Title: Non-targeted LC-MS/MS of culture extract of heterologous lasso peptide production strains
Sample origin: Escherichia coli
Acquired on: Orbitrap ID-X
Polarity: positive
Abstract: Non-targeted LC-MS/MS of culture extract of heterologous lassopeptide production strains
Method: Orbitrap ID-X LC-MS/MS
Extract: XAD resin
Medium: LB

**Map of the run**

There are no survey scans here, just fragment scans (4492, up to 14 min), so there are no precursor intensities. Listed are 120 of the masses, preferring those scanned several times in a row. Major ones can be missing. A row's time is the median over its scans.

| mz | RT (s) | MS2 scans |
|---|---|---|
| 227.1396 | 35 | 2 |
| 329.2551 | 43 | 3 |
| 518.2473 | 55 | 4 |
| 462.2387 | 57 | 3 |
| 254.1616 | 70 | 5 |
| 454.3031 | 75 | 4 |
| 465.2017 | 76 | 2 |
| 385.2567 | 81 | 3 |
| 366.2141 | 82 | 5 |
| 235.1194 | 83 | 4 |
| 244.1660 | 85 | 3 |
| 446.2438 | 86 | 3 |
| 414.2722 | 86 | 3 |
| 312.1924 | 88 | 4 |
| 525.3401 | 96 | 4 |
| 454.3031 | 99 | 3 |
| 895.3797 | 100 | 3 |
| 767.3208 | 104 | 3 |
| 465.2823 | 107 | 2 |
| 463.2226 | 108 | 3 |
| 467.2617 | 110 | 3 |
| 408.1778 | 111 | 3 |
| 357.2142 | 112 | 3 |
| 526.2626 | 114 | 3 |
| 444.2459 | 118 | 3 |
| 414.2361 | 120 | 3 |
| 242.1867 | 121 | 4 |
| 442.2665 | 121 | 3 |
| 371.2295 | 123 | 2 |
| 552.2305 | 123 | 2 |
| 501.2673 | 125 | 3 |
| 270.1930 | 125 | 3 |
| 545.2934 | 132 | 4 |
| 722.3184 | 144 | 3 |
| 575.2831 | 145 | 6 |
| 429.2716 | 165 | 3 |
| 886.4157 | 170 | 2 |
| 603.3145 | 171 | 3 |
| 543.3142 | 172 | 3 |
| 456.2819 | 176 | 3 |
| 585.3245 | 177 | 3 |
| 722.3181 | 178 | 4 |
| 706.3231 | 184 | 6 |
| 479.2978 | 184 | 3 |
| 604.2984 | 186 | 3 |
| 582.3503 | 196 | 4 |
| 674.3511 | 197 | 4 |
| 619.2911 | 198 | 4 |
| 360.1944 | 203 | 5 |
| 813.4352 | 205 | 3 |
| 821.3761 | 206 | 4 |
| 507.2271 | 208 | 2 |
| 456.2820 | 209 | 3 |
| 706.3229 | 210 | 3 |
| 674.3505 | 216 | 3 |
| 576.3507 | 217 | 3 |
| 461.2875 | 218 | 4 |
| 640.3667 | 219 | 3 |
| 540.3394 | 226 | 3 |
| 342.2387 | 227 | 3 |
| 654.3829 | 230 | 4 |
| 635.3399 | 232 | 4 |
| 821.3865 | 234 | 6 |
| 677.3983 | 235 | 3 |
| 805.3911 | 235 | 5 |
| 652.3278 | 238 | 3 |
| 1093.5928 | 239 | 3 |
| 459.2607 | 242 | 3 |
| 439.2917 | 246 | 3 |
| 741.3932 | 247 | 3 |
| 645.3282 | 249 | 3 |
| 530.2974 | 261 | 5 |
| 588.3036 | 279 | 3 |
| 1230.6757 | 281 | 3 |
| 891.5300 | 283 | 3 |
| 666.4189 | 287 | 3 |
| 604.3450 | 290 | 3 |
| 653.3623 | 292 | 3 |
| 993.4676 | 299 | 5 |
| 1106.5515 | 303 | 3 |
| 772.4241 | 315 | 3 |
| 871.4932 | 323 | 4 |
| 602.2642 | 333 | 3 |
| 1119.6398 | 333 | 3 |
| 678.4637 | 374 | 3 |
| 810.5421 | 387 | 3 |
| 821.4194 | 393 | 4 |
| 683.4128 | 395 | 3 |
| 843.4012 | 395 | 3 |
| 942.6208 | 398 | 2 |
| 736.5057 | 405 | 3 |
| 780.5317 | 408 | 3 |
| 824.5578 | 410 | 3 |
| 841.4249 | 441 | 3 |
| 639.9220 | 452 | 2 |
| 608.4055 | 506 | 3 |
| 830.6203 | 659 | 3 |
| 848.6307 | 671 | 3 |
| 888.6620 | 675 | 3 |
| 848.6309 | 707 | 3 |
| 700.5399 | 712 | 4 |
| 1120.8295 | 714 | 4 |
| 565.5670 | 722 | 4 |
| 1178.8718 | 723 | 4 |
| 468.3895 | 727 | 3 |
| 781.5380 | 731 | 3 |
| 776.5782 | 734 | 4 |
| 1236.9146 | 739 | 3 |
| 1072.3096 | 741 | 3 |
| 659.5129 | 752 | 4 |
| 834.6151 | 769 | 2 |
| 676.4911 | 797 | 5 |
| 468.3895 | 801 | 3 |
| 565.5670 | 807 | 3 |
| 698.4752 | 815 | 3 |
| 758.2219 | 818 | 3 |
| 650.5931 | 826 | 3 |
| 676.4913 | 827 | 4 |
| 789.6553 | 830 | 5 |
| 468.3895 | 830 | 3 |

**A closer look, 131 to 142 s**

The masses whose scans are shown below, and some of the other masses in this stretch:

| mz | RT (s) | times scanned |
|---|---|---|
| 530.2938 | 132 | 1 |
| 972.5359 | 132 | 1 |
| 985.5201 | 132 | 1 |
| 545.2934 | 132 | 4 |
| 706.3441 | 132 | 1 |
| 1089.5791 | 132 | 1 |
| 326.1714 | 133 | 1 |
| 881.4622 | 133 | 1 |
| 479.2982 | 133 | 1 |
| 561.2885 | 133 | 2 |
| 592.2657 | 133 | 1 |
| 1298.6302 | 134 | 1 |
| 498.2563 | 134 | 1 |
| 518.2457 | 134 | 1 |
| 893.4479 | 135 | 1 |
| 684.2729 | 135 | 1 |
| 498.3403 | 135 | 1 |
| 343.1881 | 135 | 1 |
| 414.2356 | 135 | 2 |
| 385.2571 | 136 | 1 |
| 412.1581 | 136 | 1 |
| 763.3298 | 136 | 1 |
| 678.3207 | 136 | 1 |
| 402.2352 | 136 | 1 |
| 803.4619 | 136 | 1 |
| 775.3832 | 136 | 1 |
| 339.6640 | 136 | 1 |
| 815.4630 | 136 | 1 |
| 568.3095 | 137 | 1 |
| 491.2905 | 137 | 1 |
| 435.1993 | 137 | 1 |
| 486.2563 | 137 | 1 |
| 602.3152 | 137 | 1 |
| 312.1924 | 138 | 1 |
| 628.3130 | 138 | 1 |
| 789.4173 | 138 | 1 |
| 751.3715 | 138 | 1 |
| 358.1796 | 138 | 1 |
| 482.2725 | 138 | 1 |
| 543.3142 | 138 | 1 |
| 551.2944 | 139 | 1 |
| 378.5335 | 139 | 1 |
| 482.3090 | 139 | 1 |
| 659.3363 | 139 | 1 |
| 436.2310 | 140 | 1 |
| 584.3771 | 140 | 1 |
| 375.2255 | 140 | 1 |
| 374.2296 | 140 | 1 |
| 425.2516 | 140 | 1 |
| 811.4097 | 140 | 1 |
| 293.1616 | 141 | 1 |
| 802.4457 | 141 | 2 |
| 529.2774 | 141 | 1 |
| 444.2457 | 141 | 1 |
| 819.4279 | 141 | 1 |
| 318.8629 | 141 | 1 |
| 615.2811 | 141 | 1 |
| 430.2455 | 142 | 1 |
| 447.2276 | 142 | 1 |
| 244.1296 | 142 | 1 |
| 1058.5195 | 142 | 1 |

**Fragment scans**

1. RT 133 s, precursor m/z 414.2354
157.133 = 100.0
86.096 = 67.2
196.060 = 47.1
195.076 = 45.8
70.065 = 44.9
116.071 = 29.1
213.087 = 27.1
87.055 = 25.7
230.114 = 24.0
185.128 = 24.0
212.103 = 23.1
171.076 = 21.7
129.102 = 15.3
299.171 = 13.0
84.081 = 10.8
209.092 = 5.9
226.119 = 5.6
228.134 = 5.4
Likely formula C18H31N5O6 ([M+H]+, ion C18H32N5O6+). (p = 0.97). Class: Polypeptides.
Peak formulas, by exact mass:
  70.065 C4H8N+
  84.081 C5H10N+
  86.096 C5H12N+
  87.055 C3H7N2O+
  116.071 C5H10NO2+
  129.102 C6H13N2O+
  157.133 C8H17N2O+
  171.076 C7H11N2O3+
  185.128 C9H17N2O2+
  195.076 C9H11N2O3+
  196.060 C9H10NO4+
  209.092 C10H13N2O3+
  212.103 C9H14N3O3+
  213.087 C9H13N2O4+
  226.119 C10H16N3O3+
  228.134 C10H18N3O3+
  230.114 C9H16N3O4+
  299.171 C13H23N4O4+
Ranked candidates for C18H31N5O6 [M+H]+:
  CC(C)CC(NC(=O)C(C)N)C(=O)NC(CC(N)=O)C(=O)N1CCCC1C(=O)O (in silico) (8%)
  CCC(C)C(NC(=O)C(C)N)C(=O)NC(CC(N)=O)C(=O)N1CCCC1C(=O)O (in silico) (5%)
  none of these (87%)

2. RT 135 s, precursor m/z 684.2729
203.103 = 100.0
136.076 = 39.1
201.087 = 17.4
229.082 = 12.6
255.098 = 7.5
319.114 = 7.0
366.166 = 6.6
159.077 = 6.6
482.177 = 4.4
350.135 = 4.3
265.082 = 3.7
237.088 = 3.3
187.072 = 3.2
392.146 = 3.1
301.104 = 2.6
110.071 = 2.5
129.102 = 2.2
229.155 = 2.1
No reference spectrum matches. Ranked ion formulas (unconfirmed): C29H42N5O14+ 0.13. Fragments with one fitting formula: 159.077 C6H11N2O3+, 136.076 C8H10NO+. Often a marker: 136.076 (tyrosine immonium); isomers are possible.

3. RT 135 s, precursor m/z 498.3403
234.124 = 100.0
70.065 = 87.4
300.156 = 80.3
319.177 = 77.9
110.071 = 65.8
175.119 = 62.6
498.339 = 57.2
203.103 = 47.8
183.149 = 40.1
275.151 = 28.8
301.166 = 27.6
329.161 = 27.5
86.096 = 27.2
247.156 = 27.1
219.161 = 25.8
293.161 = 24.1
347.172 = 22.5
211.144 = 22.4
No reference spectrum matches. No confident formula. Fragments with one fitting formula: 110.071 C5H8N3+, 86.096 C5H12N+, 70.065 C4H8N+. Often a marker: 110.071 (histidine immonium), 86.096 (leucine or isoleucine immonium), 70.065 (proline immonium); isomers are possible.

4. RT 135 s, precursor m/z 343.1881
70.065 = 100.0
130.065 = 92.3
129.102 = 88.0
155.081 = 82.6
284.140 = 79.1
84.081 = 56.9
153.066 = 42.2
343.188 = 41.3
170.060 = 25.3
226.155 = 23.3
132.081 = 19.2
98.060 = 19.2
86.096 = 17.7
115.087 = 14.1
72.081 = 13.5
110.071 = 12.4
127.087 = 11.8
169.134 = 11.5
Likely formula C17H22N6O2 ([M+H]+, ion C17H23N6O2+). (p = 0.89).
Peak formulas, by exact mass:
  70.065 C4H8N+
  72.081 C4H10N+
  84.081 C5H10N+
  86.096 C5H12N+
  98.060 C5H8NO+
  110.071 C5H8N3+
  115.087 C5H11N2O+
  127.087 C6H11N2O+
  129.102 C6H13N2O+
  130.065 C9H8N+
  132.081 C9H10N+
  153.066 C7H9N2O2+
  155.081 C7H11N2O2+
  169.134 C9H17N2O+
  170.060 C11H8NO+
  226.155 C11H20N3O2+
  284.140 C16H18N3O2+ (loss of CH5N3)
  343.188 C17H23N6O2+ precursor

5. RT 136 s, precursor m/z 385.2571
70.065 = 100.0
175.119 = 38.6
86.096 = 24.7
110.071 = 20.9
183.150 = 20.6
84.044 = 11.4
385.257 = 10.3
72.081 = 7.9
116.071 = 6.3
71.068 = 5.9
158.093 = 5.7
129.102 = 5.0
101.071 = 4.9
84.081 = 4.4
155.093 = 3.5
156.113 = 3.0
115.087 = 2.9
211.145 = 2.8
Likely formula C17H32N6O4 ([M+H]+, ion C17H33N6O4+). (p = 0.92). Class: Polypeptides. This scan alone may not settle the call.
Peak formulas, by exact mass:
  70.065 C4H8N+
  72.081 C4H10N+
  84.044 C4H6NO+
  84.081 C5H10N+
  86.096 C5H12N+
  101.071 C4H9N2O+
  110.071 C5H8N3+
  116.071 C5H10NO2+
  129.102 C6H13N2O+
  158.093 C6H12N3O2+
  175.119 C6H15N4O2+
  183.150 C10H19N2O+
  385.257 C17H33N6O4+ precursor
Ranked candidates for C17H32N6O4 [M+H]+:
  prolylisoleucylarginine, CCC(C)C(NC(=O)C1CCCN1)C(=O)NC(CCCN=C(N)N)C(=O)O (30%)
  Pro-Leu-Arg, CC(C)CC(NC(=O)C1CCCN1)C(=O)NC(CCCN=C(N)N)C(=O)O (5%)
  none of these (65%)

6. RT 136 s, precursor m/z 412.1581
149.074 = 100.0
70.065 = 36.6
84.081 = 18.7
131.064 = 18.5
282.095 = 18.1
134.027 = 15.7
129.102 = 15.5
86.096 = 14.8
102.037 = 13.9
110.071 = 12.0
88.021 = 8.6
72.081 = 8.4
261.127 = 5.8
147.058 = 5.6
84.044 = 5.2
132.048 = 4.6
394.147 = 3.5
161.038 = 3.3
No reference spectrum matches. No confident formula. Fragments with one fitting formula: 129.102 C6H13N2O+, 110.071 C5H8N3+, 86.096 C5H12N+, 84.081 C5H10N+, 84.044 C4H6NO+, 72.081 C4H10N+, 70.065 C4H8N+. Often a marker: 84.081 (lysine or pipecolate immonium), 70.065 (proline immonium); isomers are possible.

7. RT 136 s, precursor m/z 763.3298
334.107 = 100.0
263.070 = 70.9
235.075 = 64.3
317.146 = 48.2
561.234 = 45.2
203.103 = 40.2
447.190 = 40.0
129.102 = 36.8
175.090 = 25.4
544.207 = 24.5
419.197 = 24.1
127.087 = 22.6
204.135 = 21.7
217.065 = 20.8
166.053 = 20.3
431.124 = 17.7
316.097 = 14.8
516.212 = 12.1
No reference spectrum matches. No confident formula. Fragments with one fitting formula: 129.102 C6H13N2O+, 127.087 C6H11N2O+.

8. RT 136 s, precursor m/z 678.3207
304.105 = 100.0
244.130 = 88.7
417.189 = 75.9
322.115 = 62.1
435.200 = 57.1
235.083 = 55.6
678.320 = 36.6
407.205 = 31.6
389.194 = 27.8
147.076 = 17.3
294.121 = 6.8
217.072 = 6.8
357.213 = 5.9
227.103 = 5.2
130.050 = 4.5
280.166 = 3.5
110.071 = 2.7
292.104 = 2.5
Ion formula probably C29H44N9O10+. (p = 0.85). Class: Polypeptides.
Peak formulas, by exact mass:
  130.050 C5H8NO3+
  147.076 C5H11N2O3+
  217.072 C10H9N4O2+
  235.083 C10H11N4O3+
  678.320 C29H44N9O10+ precursor

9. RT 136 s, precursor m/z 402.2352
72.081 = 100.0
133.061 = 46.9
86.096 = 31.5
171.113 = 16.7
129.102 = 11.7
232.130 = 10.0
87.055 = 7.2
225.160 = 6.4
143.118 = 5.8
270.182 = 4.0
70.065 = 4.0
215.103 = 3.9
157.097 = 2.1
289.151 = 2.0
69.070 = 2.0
Likely formula C17H31N5O6 ([M+H]+, ion C17H32N5O6+). (p = 1.00). Class: Polypeptides.
Peak formulas, by exact mass:
  72.081 C4H10N+
  86.096 C5H12N+
  87.055 C3H7N2O+
  129.102 C6H13N2O+
  133.061 C4H9N2O3+
  143.118 C7H15N2O+
  171.113 C8H15N2O2+
  225.160 C12H21N2O2+
  232.130 C9H18N3O4+
  270.182 C13H24N3O3+
Ranked candidates for C17H31N5O6 [M+H]+:
  CCC(C)C(N)C(=O)NCC(=O)NC(C(=O)NC(CC(N)=O)C(=O)O)C(C)C (in silico) (10%)
  CC(C)CC(N)C(=O)NCC(=O)NC(C(=O)NC(CC(N)=O)C(=O)O)C(C)C (in silico) (6%)
  none of these (84%)

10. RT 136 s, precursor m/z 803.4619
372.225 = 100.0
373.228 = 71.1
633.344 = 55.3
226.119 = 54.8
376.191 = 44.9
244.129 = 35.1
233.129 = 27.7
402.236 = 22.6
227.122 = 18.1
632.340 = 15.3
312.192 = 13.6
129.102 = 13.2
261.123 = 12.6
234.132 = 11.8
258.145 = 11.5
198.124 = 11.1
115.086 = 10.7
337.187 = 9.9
Comes out with scan 9, and the two masses fit one molecule, C17H31N5O6, as [M+H]+ there and [2M+H]+ here. From this scan alone: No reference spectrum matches. No confident formula. Fragments with one fitting formula: 129.102 C6H13N2O+, 115.086 C5H11N2O+.

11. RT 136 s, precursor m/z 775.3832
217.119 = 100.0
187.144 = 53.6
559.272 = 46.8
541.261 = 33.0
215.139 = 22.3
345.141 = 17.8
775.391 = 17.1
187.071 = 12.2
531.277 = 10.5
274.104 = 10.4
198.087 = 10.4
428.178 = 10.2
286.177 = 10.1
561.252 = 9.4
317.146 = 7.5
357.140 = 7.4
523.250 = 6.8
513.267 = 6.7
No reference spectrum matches. No confident formula.

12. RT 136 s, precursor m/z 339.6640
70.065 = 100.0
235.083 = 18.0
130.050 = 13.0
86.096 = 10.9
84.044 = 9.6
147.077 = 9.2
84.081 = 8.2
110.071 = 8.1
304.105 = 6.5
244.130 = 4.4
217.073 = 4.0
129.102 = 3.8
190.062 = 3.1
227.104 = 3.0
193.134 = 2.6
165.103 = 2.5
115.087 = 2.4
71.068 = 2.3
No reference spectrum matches. No confident formula. Fragments with one fitting formula: 130.050 C5H8NO3+, 110.071 C5H8N3+, 86.096 C5H12N+, 84.081 C5H10N+, 84.044 C4H6NO+, 70.065 C4H8N+. Often a marker: 70.065 (proline immonium); isomers are possible.

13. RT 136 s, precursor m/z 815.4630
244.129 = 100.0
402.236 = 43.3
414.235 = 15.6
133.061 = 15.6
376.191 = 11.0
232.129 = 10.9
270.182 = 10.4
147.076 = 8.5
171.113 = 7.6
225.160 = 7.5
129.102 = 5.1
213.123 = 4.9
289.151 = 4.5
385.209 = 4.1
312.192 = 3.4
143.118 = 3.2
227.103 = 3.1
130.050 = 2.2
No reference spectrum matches. No confident formula. Fragments with one fitting formula: 171.113 C8H15N2O2+, 147.076 C5H11N2O3+, 129.102 C6H13N2O+.

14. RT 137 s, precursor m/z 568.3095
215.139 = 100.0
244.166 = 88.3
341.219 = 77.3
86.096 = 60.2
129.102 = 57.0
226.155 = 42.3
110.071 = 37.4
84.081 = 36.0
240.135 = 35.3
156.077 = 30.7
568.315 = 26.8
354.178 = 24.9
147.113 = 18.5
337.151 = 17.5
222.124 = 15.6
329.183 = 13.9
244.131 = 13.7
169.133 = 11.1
Likely formula C25H41N7O8 ([M+H]+, ion C25H42N7O8+). (p = 0.86).
Peak formulas, by exact mass:
  84.081 C5H10N+
  86.096 C5H12N+
  110.071 C5H8N3+
  129.102 C6H13N2O+
  147.113 C6H15N2O2+
  156.077 C6H10N3O2+
  169.133 C9H17N2O+
  215.139 C10H19N2O3+
  222.124 C11H16N3O2+
  226.155 C11H20N3O2+
  240.135 C11H18N3O3+
  244.131 C11H14N7+
  244.166 C11H22N3O3+
  329.183 C14H25N4O5+
  337.151 C15H21N4O5+
  341.219 C16H29N4O4+
  354.178 C15H24N5O5+
  568.315 C25H42N7O8+ precursor

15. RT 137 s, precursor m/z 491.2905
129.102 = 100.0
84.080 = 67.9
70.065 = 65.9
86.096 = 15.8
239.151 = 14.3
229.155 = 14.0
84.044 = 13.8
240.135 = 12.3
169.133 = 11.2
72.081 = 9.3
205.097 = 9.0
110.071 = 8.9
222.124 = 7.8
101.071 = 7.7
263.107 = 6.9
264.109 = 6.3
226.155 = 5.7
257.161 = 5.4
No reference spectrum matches. Ranked ion formulas (unconfirmed): C30H39N2O4+ 0.49. Fragments with one fitting formula: 169.133 C9H17N2O+, 129.102 C6H13N2O+, 110.071 C5H8N3+, 101.071 C4H9N2O+, 86.096 C5H12N+, 84.080 C5H10N+, 84.044 C4H6NO+, 72.081 C4H10N+, 70.065 C4H8N+. Often a marker: 86.096 (leucine or isoleucine immonium), 84.080 (lysine or pipecolate immonium), 70.065 (proline immonium); isomers are possible.

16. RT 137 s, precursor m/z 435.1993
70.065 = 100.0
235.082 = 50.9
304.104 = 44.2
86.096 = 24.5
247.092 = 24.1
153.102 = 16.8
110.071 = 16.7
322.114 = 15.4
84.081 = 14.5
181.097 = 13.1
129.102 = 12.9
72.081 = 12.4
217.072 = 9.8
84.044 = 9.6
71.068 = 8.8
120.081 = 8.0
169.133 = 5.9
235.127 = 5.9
Ion formula probably C22H28N4NaO4+. Another ion of the same compound would help confirm this. (p = 0.71).
Peak formulas, by exact mass:
  70.065 C4H8N+
  72.081 C4H10N+
  84.044 C4H6NO+
  84.081 C5H10N+
  86.096 C5H12N+
  110.071 C5H8N3+
  120.081 C8H10N+
  129.102 C6H13N2O+
  153.102 C8H13N2O+
  169.133 C9H17N2O+
  181.097 C9H13N2O2+
  217.072 C10H9N4O2+
  235.082 C10H11N4O3+
  247.092 C10H14N3NaO3+•

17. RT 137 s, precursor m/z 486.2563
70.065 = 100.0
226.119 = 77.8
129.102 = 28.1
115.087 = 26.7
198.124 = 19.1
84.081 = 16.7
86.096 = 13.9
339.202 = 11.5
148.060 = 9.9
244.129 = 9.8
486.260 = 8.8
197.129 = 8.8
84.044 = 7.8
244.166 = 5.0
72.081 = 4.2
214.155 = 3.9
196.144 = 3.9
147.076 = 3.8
Likely formula C21H35N5O8 ([M+H]+, ion C21H36N5O8+). (p = 0.98). Class: Polypeptides.
Peak formulas, by exact mass:
  70.065 C4H8N+
  72.081 C4H10N+
  84.044 C4H6NO+
  84.081 C5H10N+
  86.096 C5H12N+
  115.087 C5H11N2O+
  129.102 C6H13N2O+
  148.060 C5H10NO4+
  197.129 C10H17N2O2+
  198.124 C9H16N3O2+
  226.119 C10H16N3O3+
  244.129 C10H18N3O4+
  244.166 C11H22N3O3+
  486.260 C21H36N5O8+ precursor
Ranked candidates for C21H35N5O8 [M+H]+:
  CC(C)CC(NC(=O)C(CCC(N)=O)NC(=O)C1CCCN1)C(=O)NC(CCC(=O)O)C(=O)O (in silico) (8%)
  CCC(C)C(NC(=O)C(CCC(N)=O)NC(=O)C1CCCN1)C(=O)NC(CCC(=O)O)C(=O)O (in silico) (6%)
  none of these (86%)

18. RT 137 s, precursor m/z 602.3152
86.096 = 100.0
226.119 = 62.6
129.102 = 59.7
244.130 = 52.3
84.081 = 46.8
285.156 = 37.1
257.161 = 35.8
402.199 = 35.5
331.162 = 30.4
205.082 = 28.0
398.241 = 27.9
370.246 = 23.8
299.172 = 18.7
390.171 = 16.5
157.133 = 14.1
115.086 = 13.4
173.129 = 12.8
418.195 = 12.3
Likely formula C25H43N7O10 ([M+H]+, ion C25H44N7O10+). (p = 0.86).
Peak formulas, by exact mass:
  84.081 C5H10N+
  86.096 C5H12N+
  115.086 C5H11N2O+
  129.102 C6H13N2O+
  157.133 C8H17N2O+
  173.129 C8H17N2O2+
  205.082 C7H13N2O5+
  226.119 C10H16N3O3+
  257.161 C11H21N4O3+
  285.156 C12H21N4O4+
  299.172 C13H23N4O4+
  331.162 C13H23N4O6+
  418.195 C18H30N2O9+•

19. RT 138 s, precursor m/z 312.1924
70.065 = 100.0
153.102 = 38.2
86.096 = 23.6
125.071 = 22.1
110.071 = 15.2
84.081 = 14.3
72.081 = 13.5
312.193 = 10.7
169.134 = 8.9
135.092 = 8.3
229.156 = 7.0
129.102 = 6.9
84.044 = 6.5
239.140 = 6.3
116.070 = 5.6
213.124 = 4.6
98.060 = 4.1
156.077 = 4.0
Likely formula C15H25N3O4 ([M+H]+, ion C15H26N3O4+). (p = 0.87).
Peak formulas, by exact mass:
  70.065 C4H8N+
  72.081 C4H10N+
  84.044 C4H6NO+
  84.081 C5H10N+
  86.096 C5H12N+
  98.060 C5H8NO+
  110.071 C5H8N3+
  116.070 C5H10NO2+
  125.071 C6H9N2O+
  129.102 C6H13N2O+
  135.092 C8H11N2+
  153.102 C8H13N2O+
  169.134 C9H17N2O+
  213.124 C10H17N2O3+ (loss of C5H9NO)
  229.156 C11H21N2O3+ (loss of C4H5NO)
  239.140 C12H19N2O3+ (loss of C3H7NO)
  312.193 C15H26N3O4+ precursor

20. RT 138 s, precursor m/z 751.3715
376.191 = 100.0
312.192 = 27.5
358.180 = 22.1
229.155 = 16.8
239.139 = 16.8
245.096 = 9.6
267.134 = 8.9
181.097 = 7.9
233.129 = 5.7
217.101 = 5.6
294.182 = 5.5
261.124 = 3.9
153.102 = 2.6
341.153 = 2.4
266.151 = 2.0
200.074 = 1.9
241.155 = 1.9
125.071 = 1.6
The ion at 376.191 would be the monomer if this is a proton-bound dimer. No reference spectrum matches. Ranked ion formulas (unconfirmed): C30H59N2O19+ 0.12.

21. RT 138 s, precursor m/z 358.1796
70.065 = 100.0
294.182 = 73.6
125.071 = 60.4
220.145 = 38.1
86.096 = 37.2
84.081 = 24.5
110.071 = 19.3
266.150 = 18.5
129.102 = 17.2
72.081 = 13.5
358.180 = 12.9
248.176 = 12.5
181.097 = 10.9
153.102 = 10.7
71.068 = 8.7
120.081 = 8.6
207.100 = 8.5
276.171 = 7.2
Ion formula probably C16H28N3O4S+. Another ion of the same compound would help confirm this. (p = 0.73).
Peak formulas, by exact mass:
  70.065 C4H8N+
  72.081 C4H10N+
  84.081 C5H10N+
  86.096 C5H12N+
  110.071 C5H8N3+
  120.081 C8H10N+
  125.071 C6H9N2O+
  129.102 C6H13N2O+
  153.102 C8H13N2O+
  181.097 C9H13N2O2+
  220.145 C12H18N3O+
  248.176 C14H22N3O+
  266.150 C13H20N3O3+ (loss of C3H8OS)
  276.171 C15H22N3O2+
  294.182 C15H24N3O3+ (loss of CH4OS)
  358.180 C16H28N3O4S+ precursor

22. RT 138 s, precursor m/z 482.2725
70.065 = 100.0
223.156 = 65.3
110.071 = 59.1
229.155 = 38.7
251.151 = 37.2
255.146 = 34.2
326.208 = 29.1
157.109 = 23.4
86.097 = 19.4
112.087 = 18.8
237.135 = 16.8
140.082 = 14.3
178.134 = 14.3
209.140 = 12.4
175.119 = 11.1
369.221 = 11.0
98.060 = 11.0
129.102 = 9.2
Likely formula C21H35N7O6 ([M+H]+, ion C21H36N7O6+). (p = 0.77). Class: Polypeptides. This scan alone may not settle the call.
Peak formulas, by exact mass:
  70.065 C4H8N+
  86.097 C5H12N+
  98.060 C5H8NO+
  110.071 C5H8N3+
  112.087 C5H10N3+
  129.102 C6H13N2O+
  140.082 C6H10N3O+
  157.109 C6H13N4O+
  175.119 C6H15N4O2+
  178.134 C10H16N3+
  209.140 C10H17N4O+
  223.156 C11H19N4O+
  229.155 C11H21N2O3+
  237.135 C11H17N4O2+
  251.151 C12H19N4O2+
  255.146 C11H19N4O3+
  326.208 C16H28N3O4+

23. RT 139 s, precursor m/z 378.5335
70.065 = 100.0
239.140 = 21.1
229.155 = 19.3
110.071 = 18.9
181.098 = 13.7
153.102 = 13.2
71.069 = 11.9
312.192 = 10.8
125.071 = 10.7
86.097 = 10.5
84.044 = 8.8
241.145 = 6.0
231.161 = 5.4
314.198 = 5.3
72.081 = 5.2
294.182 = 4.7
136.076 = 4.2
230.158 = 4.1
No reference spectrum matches. No confident formula. Fragments with one fitting formula: 153.102 C8H13N2O+, 125.071 C6H9N2O+, 110.071 C5H8N3+, 86.097 C5H12N+, 84.044 C4H6NO+, 72.081 C4H10N+, 70.065 C4H8N+. Often a marker: 110.071 (histidine immonium), 70.065 (proline immonium); isomers are possible.

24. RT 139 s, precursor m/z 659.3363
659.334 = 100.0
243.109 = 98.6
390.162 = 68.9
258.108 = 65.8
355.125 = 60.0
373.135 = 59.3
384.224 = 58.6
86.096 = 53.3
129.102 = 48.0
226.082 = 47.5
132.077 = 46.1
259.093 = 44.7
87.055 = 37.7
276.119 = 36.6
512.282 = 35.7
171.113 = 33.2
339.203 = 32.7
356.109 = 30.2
Likely formula C27H46N8O11 ([M+H]+, ion C27H47N8O11+). (p = 0.87).
Peak formulas, by exact mass:
  86.096 C5H12N+
  87.055 C3H7N2O+
  129.102 C6H13N2O+
  132.077 C4H10N3O2+
  171.113 C8H15N2O2+
  226.082 C9H12N3O4+
  243.109 C9H15N4O4+
  258.108 C10H16N3O5+
  259.093 C10H15N2O6+
  373.135 C14H21N4O8+
  390.162 C14H24N5O8+
  659.334 C27H47N8O11+ precursor
Ranked candidates for C27H46N8O11 [M+H]+:
  CCC(C)C(N)C(=O)NCC(=O)NC(C(=O)NC(CC(N)=O)C(=O)NC(CCC(N)=O)C(=O)NC(CCC(=O)O)C(=O)O)C(C)C (in silico) (16%)
  none of these (84%)

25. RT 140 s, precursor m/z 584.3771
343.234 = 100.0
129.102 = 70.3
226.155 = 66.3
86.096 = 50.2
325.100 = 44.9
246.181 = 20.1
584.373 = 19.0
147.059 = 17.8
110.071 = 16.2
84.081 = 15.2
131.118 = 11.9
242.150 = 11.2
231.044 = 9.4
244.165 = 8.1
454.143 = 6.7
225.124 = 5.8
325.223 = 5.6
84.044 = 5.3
Ion formula probably C27H50N7O7+. (p = 0.56).
Peak formulas, by exact mass:
  84.044 C4H6NO+
  84.081 C5H10N+
  86.096 C5H12N+
  110.071 C5H8N3+
  129.102 C6H13N2O+
  131.118 C6H15N2O+
  225.124 C11H17N2O3+
  226.155 C11H20N3O2+
  242.150 C11H20N3O3+
  244.165 C11H22N3O3+
  246.181 C11H24N3O3+
  343.234 C16H31N4O4+
  584.373 C27H50N7O7+ precursor

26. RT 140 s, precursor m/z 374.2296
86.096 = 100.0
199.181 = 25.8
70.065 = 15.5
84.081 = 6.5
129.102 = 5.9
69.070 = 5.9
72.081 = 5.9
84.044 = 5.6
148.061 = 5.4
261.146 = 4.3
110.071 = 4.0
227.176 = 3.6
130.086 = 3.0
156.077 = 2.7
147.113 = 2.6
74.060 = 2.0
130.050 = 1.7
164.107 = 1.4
[M+H]+ of C17H31N3O6; a weak lead is Ile-Ile-Glu, CCC(C)C(N)C(=O)NC(C(=O)NC(CCC(=O)O)C(=O)O)C(C)CC or something close to it. (p = 0.51).
Peak formulas, by exact mass:
  69.070 C5H9+
  70.065 C4H8N+
  72.081 C4H10N+
  84.044 C4H6NO+
  84.081 C5H10N+
  86.096 C5H12N+
  110.071 C5H8N3+
  129.102 C6H13N2O+
  148.061 C5H10NO4+
  199.181 C11H23N2O+
Ranked candidates for C17H31N3O6 [M+H]+:
  Ile-Ile-Glu, CCC(C)C(N)C(=O)NC(C(=O)NC(CCC(=O)O)C(=O)O)C(C)CC (17%)
  Leu-Leu-Glu, CC(C)CC(N)C(=O)NC(CC(C)C)C(=O)NC(CCC(=O)O)C(=O)O (10%)
  Ile-Leu-Glu, CCC(C)C(N)C(=O)NC(CC(C)C)C(=O)NC(CCC(=O)O)C(=O)O (7%)
  Leu-Ile-Glu, CCC(C)C(NC(=O)C(N)CC(C)C)C(=O)NC(CCC(=O)O)C(=O)O (5%)
  none of these (61%)

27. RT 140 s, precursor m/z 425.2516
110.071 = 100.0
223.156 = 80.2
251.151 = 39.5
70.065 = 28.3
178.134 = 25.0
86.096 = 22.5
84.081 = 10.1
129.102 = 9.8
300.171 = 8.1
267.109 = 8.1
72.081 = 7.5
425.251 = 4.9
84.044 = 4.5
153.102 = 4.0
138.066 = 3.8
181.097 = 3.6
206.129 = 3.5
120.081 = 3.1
Likely formula C19H32N6O5 ([M+H]+, ion C19H33N6O5+). (p = 0.77).
Peak formulas, by exact mass:
  70.065 C4H8N+
  72.081 C4H10N+
  84.044 C4H6NO+
  84.081 C5H10N+
  86.096 C5H12N+
  110.071 C5H8N3+
  129.102 C6H13N2O+
  153.102 C8H13N2O+
  178.134 C10H16N3+
  223.156 C11H19N4O+
  251.151 C12H19N4O2+
  267.109 C11H15N4O4+
  300.171 C17H22N3O2+
  425.251 C19H33N6O5+ precursor

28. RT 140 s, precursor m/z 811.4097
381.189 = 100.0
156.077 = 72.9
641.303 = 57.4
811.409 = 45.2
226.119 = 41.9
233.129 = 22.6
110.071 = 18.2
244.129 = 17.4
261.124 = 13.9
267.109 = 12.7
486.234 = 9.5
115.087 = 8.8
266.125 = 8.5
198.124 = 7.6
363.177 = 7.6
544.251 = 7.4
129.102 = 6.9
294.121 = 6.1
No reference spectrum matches. No confident formula. Fragments with one fitting formula: 156.077 C6H10N3O2+, 129.102 C6H13N2O+, 115.087 C5H11N2O+, 110.071 C5H8N3+. Often a marker: 110.071 (histidine immonium); isomers are possible.

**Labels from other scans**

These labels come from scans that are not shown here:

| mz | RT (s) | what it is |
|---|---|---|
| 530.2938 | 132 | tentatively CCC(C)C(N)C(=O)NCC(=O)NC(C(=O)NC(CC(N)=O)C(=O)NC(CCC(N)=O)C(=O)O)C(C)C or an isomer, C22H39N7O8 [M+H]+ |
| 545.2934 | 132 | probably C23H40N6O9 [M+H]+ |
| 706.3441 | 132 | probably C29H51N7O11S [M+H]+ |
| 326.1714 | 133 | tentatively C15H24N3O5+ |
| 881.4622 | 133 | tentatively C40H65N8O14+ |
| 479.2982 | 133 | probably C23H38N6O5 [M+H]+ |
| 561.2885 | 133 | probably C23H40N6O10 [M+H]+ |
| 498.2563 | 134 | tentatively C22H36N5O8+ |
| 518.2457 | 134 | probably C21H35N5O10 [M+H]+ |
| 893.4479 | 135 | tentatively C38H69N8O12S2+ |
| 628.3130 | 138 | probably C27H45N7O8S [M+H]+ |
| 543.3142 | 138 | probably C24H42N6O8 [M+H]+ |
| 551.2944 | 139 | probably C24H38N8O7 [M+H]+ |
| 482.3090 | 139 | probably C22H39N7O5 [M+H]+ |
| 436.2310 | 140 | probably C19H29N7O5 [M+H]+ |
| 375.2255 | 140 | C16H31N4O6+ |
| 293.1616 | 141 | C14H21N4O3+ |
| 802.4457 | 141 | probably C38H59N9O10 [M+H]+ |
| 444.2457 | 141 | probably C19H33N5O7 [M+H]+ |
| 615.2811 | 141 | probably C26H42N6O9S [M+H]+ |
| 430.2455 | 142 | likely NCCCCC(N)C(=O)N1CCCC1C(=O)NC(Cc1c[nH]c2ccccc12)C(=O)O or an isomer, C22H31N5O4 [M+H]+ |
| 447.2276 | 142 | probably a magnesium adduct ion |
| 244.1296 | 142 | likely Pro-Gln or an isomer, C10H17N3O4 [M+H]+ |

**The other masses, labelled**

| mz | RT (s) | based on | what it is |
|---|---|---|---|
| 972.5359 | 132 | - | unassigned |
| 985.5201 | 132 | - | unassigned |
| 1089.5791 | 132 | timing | probably [2M+H]+ of the molecule that gives 545.2934 (C23H40N6O9) |
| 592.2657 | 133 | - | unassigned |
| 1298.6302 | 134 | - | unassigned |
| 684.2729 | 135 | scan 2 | unassigned |
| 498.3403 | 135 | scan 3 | unassigned |
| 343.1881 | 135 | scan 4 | probably C17H22N6O2 [M+H]+ |
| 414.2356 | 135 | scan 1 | probably C18H31N5O6 [M+H]+ |
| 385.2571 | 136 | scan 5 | probably C17H32N6O4 [M+H]+ |
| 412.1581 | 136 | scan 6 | unassigned |
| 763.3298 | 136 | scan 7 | unassigned |
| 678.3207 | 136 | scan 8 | tentatively C29H44N9O10+ |
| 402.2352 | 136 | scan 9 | probably C17H31N5O6 [M+H]+ |
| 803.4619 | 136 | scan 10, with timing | probably [2M+H]+ of the molecule that gives 402.2352 (C17H31N5O6) |
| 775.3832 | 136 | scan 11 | unassigned |
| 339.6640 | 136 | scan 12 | unassigned |
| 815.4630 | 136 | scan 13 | unassigned |
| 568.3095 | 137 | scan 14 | probably C25H41N7O8 [M+H]+ |
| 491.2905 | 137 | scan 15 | unassigned |
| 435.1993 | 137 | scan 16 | tentatively C22H28N4NaO4+ |
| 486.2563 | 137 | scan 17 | probably C21H35N5O8 [M+H]+ |
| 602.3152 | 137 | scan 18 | probably C25H43N7O10 [M+H]+ |
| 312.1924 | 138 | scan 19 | probably C15H25N3O4 [M+H]+ |
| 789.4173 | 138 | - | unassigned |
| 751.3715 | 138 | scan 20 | unassigned |
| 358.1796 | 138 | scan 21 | tentatively C16H28N3O4S+ |
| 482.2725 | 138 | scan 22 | probably C21H35N7O6 [M+H]+ |
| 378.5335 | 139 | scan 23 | unassigned |
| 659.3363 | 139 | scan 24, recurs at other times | probably C27H46N8O11 [M+H]+ (perhaps background, or a peak's tail) |
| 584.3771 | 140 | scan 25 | tentatively C27H50N7O7+ |
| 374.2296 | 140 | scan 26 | tentatively Ile-Ile-Glu or an isomer, C17H31N3O6 [M+H]+ |
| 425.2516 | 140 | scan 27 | probably C19H32N6O5 [M+H]+ |
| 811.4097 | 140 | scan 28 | unassigned |
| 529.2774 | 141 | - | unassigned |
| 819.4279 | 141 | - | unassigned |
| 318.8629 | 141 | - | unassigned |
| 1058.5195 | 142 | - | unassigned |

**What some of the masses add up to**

- At 132 s, 2 masses probably come from one molecule, C23H40N6O9: 545.2934 [M+H]+ and 1089.5791 [2M+H]+.
- At 136 s, 2 masses probably come from one molecule, C17H31N5O6: 402.2352 [M+H]+ and 803.4619 [2M+H]+.